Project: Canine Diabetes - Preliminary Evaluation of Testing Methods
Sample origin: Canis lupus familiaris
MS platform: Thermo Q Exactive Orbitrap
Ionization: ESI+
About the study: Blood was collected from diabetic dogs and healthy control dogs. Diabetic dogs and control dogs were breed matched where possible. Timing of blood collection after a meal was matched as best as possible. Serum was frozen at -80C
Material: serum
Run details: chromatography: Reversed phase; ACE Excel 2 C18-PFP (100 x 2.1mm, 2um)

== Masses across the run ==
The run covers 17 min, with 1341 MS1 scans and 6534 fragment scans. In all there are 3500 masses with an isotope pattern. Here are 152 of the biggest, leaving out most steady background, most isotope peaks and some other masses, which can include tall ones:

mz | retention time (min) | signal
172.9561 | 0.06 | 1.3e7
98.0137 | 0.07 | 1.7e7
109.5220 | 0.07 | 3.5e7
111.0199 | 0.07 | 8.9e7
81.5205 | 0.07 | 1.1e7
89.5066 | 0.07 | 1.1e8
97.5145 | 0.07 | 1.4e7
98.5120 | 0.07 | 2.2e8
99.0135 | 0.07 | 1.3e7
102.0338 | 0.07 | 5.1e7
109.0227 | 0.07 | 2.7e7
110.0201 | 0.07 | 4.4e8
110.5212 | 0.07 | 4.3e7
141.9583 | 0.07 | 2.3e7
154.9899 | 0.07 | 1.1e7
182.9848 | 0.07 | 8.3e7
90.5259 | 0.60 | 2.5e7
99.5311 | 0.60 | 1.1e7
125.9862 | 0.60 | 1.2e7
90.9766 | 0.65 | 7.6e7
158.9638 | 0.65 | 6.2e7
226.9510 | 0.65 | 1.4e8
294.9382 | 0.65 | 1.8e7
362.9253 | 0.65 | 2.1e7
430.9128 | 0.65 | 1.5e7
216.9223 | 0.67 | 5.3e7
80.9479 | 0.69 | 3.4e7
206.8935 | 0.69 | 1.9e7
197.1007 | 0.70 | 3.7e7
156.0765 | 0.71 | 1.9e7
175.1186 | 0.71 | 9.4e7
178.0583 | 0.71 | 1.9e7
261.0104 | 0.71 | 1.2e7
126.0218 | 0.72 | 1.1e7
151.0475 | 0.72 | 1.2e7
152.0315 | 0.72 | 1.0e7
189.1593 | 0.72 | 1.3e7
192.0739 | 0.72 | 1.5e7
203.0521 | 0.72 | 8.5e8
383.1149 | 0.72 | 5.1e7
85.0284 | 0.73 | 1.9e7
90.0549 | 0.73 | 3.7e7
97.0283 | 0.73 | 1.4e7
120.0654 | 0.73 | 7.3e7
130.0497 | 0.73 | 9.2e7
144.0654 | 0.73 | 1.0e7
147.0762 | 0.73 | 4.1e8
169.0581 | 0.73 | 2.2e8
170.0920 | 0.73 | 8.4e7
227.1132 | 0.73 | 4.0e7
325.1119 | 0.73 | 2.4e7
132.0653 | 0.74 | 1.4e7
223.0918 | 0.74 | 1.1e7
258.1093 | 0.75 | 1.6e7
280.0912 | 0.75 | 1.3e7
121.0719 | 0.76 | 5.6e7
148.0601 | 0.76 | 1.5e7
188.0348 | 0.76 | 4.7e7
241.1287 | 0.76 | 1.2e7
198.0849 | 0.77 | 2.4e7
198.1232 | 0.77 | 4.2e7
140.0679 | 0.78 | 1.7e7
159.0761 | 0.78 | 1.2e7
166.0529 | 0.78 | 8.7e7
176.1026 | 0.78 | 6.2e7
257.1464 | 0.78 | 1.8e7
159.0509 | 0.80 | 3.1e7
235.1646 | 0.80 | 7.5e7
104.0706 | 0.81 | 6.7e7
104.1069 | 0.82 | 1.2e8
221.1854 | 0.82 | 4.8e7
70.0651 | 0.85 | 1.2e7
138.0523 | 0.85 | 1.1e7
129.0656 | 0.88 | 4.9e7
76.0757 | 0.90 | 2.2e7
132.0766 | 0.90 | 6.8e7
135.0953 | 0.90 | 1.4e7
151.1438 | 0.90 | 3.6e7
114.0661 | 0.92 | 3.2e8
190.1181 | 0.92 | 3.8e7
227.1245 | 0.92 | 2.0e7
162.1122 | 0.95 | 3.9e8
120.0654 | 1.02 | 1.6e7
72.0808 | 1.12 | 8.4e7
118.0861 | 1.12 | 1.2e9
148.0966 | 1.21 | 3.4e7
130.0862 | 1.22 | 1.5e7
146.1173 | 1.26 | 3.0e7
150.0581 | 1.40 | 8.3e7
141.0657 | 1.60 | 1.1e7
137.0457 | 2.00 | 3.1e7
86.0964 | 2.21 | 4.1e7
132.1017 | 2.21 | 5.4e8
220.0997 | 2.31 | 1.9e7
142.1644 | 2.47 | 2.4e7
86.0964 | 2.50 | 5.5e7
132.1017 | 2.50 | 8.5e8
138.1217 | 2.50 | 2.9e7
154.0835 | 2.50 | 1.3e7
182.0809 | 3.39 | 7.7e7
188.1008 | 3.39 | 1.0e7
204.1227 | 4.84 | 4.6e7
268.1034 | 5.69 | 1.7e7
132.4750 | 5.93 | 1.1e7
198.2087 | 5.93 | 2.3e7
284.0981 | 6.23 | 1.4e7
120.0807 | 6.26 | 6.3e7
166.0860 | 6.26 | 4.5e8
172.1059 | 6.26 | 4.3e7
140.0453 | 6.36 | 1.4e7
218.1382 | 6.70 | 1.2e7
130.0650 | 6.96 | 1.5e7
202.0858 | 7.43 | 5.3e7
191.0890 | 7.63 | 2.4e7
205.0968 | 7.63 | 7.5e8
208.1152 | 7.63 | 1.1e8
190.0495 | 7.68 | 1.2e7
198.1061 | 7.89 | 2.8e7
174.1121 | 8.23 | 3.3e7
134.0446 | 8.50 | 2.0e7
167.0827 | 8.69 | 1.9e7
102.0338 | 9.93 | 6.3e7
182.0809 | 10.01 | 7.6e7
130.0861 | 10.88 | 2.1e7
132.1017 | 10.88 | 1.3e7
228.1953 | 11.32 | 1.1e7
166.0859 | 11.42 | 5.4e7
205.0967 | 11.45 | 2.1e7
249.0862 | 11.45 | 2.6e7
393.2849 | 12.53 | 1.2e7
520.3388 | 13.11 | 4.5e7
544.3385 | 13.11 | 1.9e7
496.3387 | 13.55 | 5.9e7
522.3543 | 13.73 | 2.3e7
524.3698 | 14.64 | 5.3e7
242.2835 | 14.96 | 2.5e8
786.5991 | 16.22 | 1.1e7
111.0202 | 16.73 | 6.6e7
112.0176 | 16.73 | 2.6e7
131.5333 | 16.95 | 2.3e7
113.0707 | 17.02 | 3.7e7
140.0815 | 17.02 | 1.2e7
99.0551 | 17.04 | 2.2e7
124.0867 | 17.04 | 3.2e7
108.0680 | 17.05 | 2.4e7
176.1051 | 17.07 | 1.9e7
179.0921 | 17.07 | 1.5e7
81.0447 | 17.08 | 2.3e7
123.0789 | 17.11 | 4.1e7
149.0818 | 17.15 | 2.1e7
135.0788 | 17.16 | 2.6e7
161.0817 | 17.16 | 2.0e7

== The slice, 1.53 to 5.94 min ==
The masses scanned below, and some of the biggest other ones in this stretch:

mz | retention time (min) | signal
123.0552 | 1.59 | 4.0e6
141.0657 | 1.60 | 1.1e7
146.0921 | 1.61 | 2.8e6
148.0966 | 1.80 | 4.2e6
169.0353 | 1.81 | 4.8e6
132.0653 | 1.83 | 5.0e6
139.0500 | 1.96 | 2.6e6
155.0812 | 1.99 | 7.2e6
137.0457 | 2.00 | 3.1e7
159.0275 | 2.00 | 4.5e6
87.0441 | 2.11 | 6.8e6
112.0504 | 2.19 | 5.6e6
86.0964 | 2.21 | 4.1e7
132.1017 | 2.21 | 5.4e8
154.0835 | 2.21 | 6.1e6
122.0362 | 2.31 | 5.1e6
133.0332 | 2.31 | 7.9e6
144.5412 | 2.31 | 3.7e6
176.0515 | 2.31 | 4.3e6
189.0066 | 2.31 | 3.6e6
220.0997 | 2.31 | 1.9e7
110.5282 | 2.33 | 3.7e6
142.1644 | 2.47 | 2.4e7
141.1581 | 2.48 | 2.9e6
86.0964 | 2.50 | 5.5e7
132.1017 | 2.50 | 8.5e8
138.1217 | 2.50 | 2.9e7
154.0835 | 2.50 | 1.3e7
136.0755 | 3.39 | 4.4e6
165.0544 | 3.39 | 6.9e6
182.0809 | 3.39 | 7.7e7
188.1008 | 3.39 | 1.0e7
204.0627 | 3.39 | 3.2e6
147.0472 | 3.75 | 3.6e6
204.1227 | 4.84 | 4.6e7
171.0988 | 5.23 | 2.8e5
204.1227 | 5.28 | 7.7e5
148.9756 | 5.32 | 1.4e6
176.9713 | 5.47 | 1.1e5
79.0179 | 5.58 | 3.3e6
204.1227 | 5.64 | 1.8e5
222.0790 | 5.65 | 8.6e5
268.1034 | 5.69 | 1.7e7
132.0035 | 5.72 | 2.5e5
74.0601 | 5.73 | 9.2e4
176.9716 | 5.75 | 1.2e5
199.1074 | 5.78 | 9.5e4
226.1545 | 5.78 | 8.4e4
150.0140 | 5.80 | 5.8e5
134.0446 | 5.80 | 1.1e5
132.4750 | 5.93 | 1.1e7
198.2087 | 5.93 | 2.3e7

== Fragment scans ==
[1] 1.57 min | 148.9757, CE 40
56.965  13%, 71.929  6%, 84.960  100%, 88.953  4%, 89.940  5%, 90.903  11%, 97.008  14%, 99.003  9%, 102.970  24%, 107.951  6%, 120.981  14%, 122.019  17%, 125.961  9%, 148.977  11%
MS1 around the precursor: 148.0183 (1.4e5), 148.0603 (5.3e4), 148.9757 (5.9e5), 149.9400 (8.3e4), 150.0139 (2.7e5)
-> Reads as inorganic or metal-containing ion.

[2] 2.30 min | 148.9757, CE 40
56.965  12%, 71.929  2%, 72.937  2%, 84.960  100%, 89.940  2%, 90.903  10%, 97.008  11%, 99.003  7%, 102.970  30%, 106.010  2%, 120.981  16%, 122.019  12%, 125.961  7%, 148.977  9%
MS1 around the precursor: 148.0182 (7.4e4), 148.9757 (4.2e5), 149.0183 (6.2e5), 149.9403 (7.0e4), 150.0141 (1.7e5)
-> Reads as inorganic or metal-containing ion. The spectrum may be mixed.

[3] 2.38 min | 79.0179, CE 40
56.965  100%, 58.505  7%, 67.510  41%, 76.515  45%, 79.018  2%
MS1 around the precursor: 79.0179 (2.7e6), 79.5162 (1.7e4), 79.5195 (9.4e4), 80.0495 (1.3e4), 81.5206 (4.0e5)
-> Tentative composition C5H3O+. Possibly formed in the source. Much of the strong signal is not assigned to this ion.

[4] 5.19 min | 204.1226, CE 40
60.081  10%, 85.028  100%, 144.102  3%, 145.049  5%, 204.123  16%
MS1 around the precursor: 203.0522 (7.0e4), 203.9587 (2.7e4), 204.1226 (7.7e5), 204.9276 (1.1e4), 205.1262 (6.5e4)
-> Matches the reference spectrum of Acetylcarnitine. Formula C9H18NO4, ion [M]+, structure CC(=O)OC(CC(=O)O)C[N+](C)(C)C. Lipid shorthand: CAR 2:0.
Peaks:
m/z 60.081 C3H10N+ protonated trimethylamine
m/z 85.028 C4H5O2+ acylcarnitine marker
m/z 144.102 C7H14NO2+
m/z 145.049 C6H9O4+ (*CC(CC(=O)O)OC(C)=O)
m/z 204.123 precursor

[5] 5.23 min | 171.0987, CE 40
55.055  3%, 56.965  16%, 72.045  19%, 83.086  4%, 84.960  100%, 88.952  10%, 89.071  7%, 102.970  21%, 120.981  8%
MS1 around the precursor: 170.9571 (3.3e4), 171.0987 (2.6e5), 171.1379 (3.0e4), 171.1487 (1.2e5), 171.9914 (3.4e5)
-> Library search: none. No formula scored well.

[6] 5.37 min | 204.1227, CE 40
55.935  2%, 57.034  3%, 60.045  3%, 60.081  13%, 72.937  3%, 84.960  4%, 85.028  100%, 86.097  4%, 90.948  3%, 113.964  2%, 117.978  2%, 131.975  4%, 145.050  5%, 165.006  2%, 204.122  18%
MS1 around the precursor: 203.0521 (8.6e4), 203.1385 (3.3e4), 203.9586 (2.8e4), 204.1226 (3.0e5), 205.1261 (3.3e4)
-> The ion is C9H18NO4+.
Peaks:
m/z 60.081 C3H10N+
m/z 85.028 C4H5O2+
m/z 145.050 C6H9O4+
m/z 204.122 precursor

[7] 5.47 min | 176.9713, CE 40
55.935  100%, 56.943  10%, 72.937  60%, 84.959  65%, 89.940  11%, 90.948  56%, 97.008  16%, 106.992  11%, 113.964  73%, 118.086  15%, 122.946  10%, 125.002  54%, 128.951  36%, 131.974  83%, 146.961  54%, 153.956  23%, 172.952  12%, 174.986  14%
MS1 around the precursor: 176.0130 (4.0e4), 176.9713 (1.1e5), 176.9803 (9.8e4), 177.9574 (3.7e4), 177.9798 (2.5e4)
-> Reads as inorganic or metal-containing ion. The spectrum may be mixed.

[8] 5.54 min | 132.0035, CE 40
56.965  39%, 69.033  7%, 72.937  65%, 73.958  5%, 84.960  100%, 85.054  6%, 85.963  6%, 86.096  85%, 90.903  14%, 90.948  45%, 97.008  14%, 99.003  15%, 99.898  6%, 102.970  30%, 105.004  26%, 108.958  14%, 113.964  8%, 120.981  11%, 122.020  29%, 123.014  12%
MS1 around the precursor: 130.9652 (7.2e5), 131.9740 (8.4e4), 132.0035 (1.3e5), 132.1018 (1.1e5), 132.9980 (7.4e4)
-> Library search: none. No formula scored well. The spectrum may be mixed.

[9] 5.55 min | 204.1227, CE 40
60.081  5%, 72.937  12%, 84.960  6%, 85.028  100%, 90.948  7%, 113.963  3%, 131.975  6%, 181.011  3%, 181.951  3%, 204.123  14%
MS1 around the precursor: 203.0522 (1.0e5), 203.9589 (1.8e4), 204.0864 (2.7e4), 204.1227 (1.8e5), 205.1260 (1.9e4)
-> The ion is C9H18NO4+.
Peaks:
m/z 60.081 C3H10N+
m/z 85.028 C4H5O2+
m/z 204.123 precursor

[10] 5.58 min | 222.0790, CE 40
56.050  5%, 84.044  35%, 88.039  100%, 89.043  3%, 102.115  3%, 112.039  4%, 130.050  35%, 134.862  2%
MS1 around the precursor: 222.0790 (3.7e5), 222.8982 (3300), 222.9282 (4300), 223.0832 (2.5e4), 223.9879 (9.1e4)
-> Ion C8H16NO4S+, likely [M+H]+ of C8H15NO4S; structure open.
Peaks:
m/z 56.050 C3H6N+
m/z 84.044 C4H6NO+
m/z 88.039 C3H6NO2+
m/z 130.050 C5H8NO3+

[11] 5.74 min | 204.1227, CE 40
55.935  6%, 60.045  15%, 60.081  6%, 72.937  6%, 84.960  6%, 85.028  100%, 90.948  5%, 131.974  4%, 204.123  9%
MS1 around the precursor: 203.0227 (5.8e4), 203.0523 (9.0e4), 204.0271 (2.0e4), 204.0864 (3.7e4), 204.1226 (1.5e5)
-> The ion is C9H18NO4+.
Peaks:
m/z 60.045 C2H6NO+
m/z 60.081 C3H10N+
m/z 85.028 C4H5O2+
m/z 204.123 precursor

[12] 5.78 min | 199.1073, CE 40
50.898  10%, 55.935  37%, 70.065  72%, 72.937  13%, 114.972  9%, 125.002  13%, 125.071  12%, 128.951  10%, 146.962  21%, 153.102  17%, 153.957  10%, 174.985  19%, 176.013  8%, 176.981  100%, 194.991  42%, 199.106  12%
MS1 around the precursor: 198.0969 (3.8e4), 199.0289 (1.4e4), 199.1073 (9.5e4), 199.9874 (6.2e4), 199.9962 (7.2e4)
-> The ion is C9H15N2O3+. Much of the strong signal is not assigned to this ion.

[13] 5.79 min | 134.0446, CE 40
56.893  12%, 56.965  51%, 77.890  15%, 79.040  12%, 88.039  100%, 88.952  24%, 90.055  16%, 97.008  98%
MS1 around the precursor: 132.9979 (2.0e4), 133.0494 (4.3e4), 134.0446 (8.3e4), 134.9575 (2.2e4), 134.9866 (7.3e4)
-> [M+H]+ of C4H7NO4; a weak lead is Aspartic acid, NC(CC(=O)O)C(=O)O or something close to it. Much of the strong signal is not assigned to this ion.

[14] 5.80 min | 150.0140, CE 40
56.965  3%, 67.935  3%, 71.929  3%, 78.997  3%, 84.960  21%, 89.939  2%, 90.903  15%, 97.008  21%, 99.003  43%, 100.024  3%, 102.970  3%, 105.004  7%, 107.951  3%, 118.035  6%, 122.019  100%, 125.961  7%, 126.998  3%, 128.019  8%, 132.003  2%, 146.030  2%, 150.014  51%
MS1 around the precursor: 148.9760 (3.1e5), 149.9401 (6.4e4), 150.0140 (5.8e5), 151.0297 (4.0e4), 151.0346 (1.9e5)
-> Reads as inorganic or metal-containing ion. A better scan would help confirm this.

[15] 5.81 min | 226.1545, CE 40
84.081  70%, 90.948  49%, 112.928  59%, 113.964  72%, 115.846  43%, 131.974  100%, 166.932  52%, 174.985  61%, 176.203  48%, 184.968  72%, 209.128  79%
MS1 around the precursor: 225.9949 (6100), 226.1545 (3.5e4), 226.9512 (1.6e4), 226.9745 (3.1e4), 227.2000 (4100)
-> Tentative composition C11H20N3O2+. Much of the strong signal is not assigned to this ion.

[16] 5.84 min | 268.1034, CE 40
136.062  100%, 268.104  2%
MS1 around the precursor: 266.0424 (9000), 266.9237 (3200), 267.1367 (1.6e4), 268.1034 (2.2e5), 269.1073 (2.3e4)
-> The ion is C10H14N5O4+.
Peaks:
m/z 136.062 C5H6N5+
m/z 268.104 precursor
Ranked candidates for C10H13N5O4 [M+H]+:
2-(hydroxymethyl)-5-(2-imino-1H-purin-9-yl)oxolane-3,4-diol, N=c1nc2c(c[nH]1)ncn2C1OC(CO)C(O)C1O (12%)
Adenosine, Nc1ncnc2c1ncn2C1OC(CO)C(O)C1O (9%)
Nc1nncc2c1ncn2C1OC(CO)C(O)C1O (5%)
2-(6-aminopurin-9-yl)-5-methoxyoxolane-3,4-diol, COC1OC(n2cnc3c(N)ncnc32)C(O)C1O (4%)
none of these (70%)

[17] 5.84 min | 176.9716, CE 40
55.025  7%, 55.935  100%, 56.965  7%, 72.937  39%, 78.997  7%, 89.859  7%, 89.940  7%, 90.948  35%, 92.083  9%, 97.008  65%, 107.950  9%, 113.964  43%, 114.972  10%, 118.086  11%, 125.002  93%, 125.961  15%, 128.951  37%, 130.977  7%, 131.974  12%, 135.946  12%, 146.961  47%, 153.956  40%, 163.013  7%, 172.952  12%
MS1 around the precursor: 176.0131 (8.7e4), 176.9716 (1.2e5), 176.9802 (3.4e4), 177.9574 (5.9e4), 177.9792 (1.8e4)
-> Reads as inorganic or metal-containing ion.

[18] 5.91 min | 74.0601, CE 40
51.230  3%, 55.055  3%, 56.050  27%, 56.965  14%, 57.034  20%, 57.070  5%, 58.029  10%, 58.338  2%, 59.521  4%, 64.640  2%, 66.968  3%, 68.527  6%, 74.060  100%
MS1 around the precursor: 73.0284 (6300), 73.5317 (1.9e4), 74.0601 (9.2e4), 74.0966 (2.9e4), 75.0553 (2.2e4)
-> Ion C3H8NO+, likely [M+H]+ of C3H7NO; structure open.
Peaks:
m/z 56.050 C3H6N+
m/z 57.034 C3H5O+
m/z 58.029 C2H4NO+
m/z 74.060 precursor
Ranked candidates for C3H7NO [M+H]+:
Aminoacetone, CC(=O)CN (43%)
Propanamide, CCC(N)=O (4%)
3-Aminopropanal, NCCC=O (3%)
none of these (50%)

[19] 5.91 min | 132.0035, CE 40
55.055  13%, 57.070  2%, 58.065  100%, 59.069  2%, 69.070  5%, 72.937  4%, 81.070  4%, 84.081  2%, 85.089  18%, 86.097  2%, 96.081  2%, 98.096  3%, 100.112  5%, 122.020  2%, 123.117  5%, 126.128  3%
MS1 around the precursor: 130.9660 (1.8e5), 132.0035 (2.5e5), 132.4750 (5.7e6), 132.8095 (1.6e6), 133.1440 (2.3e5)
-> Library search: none. No formula scored well. The spectrum may be mixed.

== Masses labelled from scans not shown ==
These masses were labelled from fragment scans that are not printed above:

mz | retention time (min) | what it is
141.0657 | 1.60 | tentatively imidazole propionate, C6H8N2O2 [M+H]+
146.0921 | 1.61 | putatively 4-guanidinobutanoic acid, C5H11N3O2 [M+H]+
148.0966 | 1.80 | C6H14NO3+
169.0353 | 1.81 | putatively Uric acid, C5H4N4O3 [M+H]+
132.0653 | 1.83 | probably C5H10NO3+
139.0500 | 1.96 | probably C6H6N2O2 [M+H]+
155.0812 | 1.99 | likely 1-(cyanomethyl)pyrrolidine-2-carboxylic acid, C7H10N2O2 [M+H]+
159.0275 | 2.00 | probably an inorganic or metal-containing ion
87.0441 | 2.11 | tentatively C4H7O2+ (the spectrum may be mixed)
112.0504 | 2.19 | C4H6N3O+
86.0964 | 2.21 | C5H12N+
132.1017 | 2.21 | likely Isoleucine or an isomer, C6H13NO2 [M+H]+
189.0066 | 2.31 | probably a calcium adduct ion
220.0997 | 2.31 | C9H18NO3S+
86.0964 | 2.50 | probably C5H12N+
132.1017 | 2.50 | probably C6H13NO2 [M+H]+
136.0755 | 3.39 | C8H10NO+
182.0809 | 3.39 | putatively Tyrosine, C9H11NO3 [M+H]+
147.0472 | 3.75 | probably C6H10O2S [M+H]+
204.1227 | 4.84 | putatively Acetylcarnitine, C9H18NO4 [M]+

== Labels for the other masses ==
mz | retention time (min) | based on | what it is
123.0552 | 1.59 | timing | probably [M+H-H2O]+ of the molecule that gives 141.0657 (tentatively imidazole propionate)
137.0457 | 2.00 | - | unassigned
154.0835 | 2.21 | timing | probably [M+Na]+ of the molecule that gives 132.1017 (likely Isoleucine or an isomer)
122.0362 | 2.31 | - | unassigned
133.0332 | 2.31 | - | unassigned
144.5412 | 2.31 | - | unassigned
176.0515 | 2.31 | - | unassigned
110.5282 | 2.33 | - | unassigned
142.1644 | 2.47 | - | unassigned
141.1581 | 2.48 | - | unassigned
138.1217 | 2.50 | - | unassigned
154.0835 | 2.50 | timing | probably [M+Na]+ of the molecule that gives 132.1017 (C6H13NO2)
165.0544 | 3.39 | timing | probably [M+H-NH3]+ of the molecule that gives 182.0809 (putatively Tyrosine)
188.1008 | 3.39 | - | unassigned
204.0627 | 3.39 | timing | probably [M+Na]+ of the molecule that gives 182.0809 (putatively Tyrosine)
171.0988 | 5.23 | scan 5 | unassigned
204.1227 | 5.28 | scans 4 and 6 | putatively Acetylcarnitine, C9H18NO4 [M]+
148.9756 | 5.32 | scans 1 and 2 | probably an inorganic or metal-containing ion
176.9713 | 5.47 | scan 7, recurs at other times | probably an inorganic or metal-containing ion (perhaps background, or a peak's tail)
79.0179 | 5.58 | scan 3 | tentatively C5H3O+ (the spectrum may be mixed)
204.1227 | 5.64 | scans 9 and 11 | C9H18NO4+
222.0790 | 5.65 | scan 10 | probably C8H15NO4S [M+H]+
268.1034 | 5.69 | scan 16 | C10H14N5O4+
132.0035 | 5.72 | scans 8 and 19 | unassigned
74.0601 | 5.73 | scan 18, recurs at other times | probably C3H7NO [M+H]+ (perhaps background, or a peak's tail)
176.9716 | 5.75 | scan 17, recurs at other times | probably an inorganic or metal-containing ion (perhaps background, or a peak's tail)
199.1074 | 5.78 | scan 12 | probably C9H15N2O3+ (the spectrum may be mixed)
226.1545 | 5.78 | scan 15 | tentatively C11H20N3O2+ (the spectrum may be mixed)
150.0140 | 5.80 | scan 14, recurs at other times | probably an inorganic or metal-containing ion (perhaps background, or a peak's tail)
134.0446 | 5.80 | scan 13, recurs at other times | tentatively Aspartic acid or an isomer, C4H7NO4 [M+H]+ (the spectrum may be mixed) (perhaps background, or a peak's tail)
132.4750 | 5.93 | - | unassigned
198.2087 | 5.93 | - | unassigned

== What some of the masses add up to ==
- At 1.60 min, 2 masses probably come from one molecule, tentatively imidazole propionate (C6H8N2O2): 141.0657 [M+H]+ and 123.0552 [M+H-H2O]+.
- At 2.21 min, 2 masses probably come from one molecule, likely Isoleucine or an isomer (C6H13NO2): 132.1017 [M+H]+ and 154.0835 [M+Na]+.
- At 2.50 min, 2 masses probably come from one molecule, C6H13NO2: 132.1017 [M+H]+ and 154.0835 [M+Na]+.
- At 3.39 min, 3 masses probably come from one molecule, putatively Tyrosine (C9H11NO3): 182.0809 [M+H]+, 204.0627 [M+Na]+ and 165.0544 [M+H-NH3]+.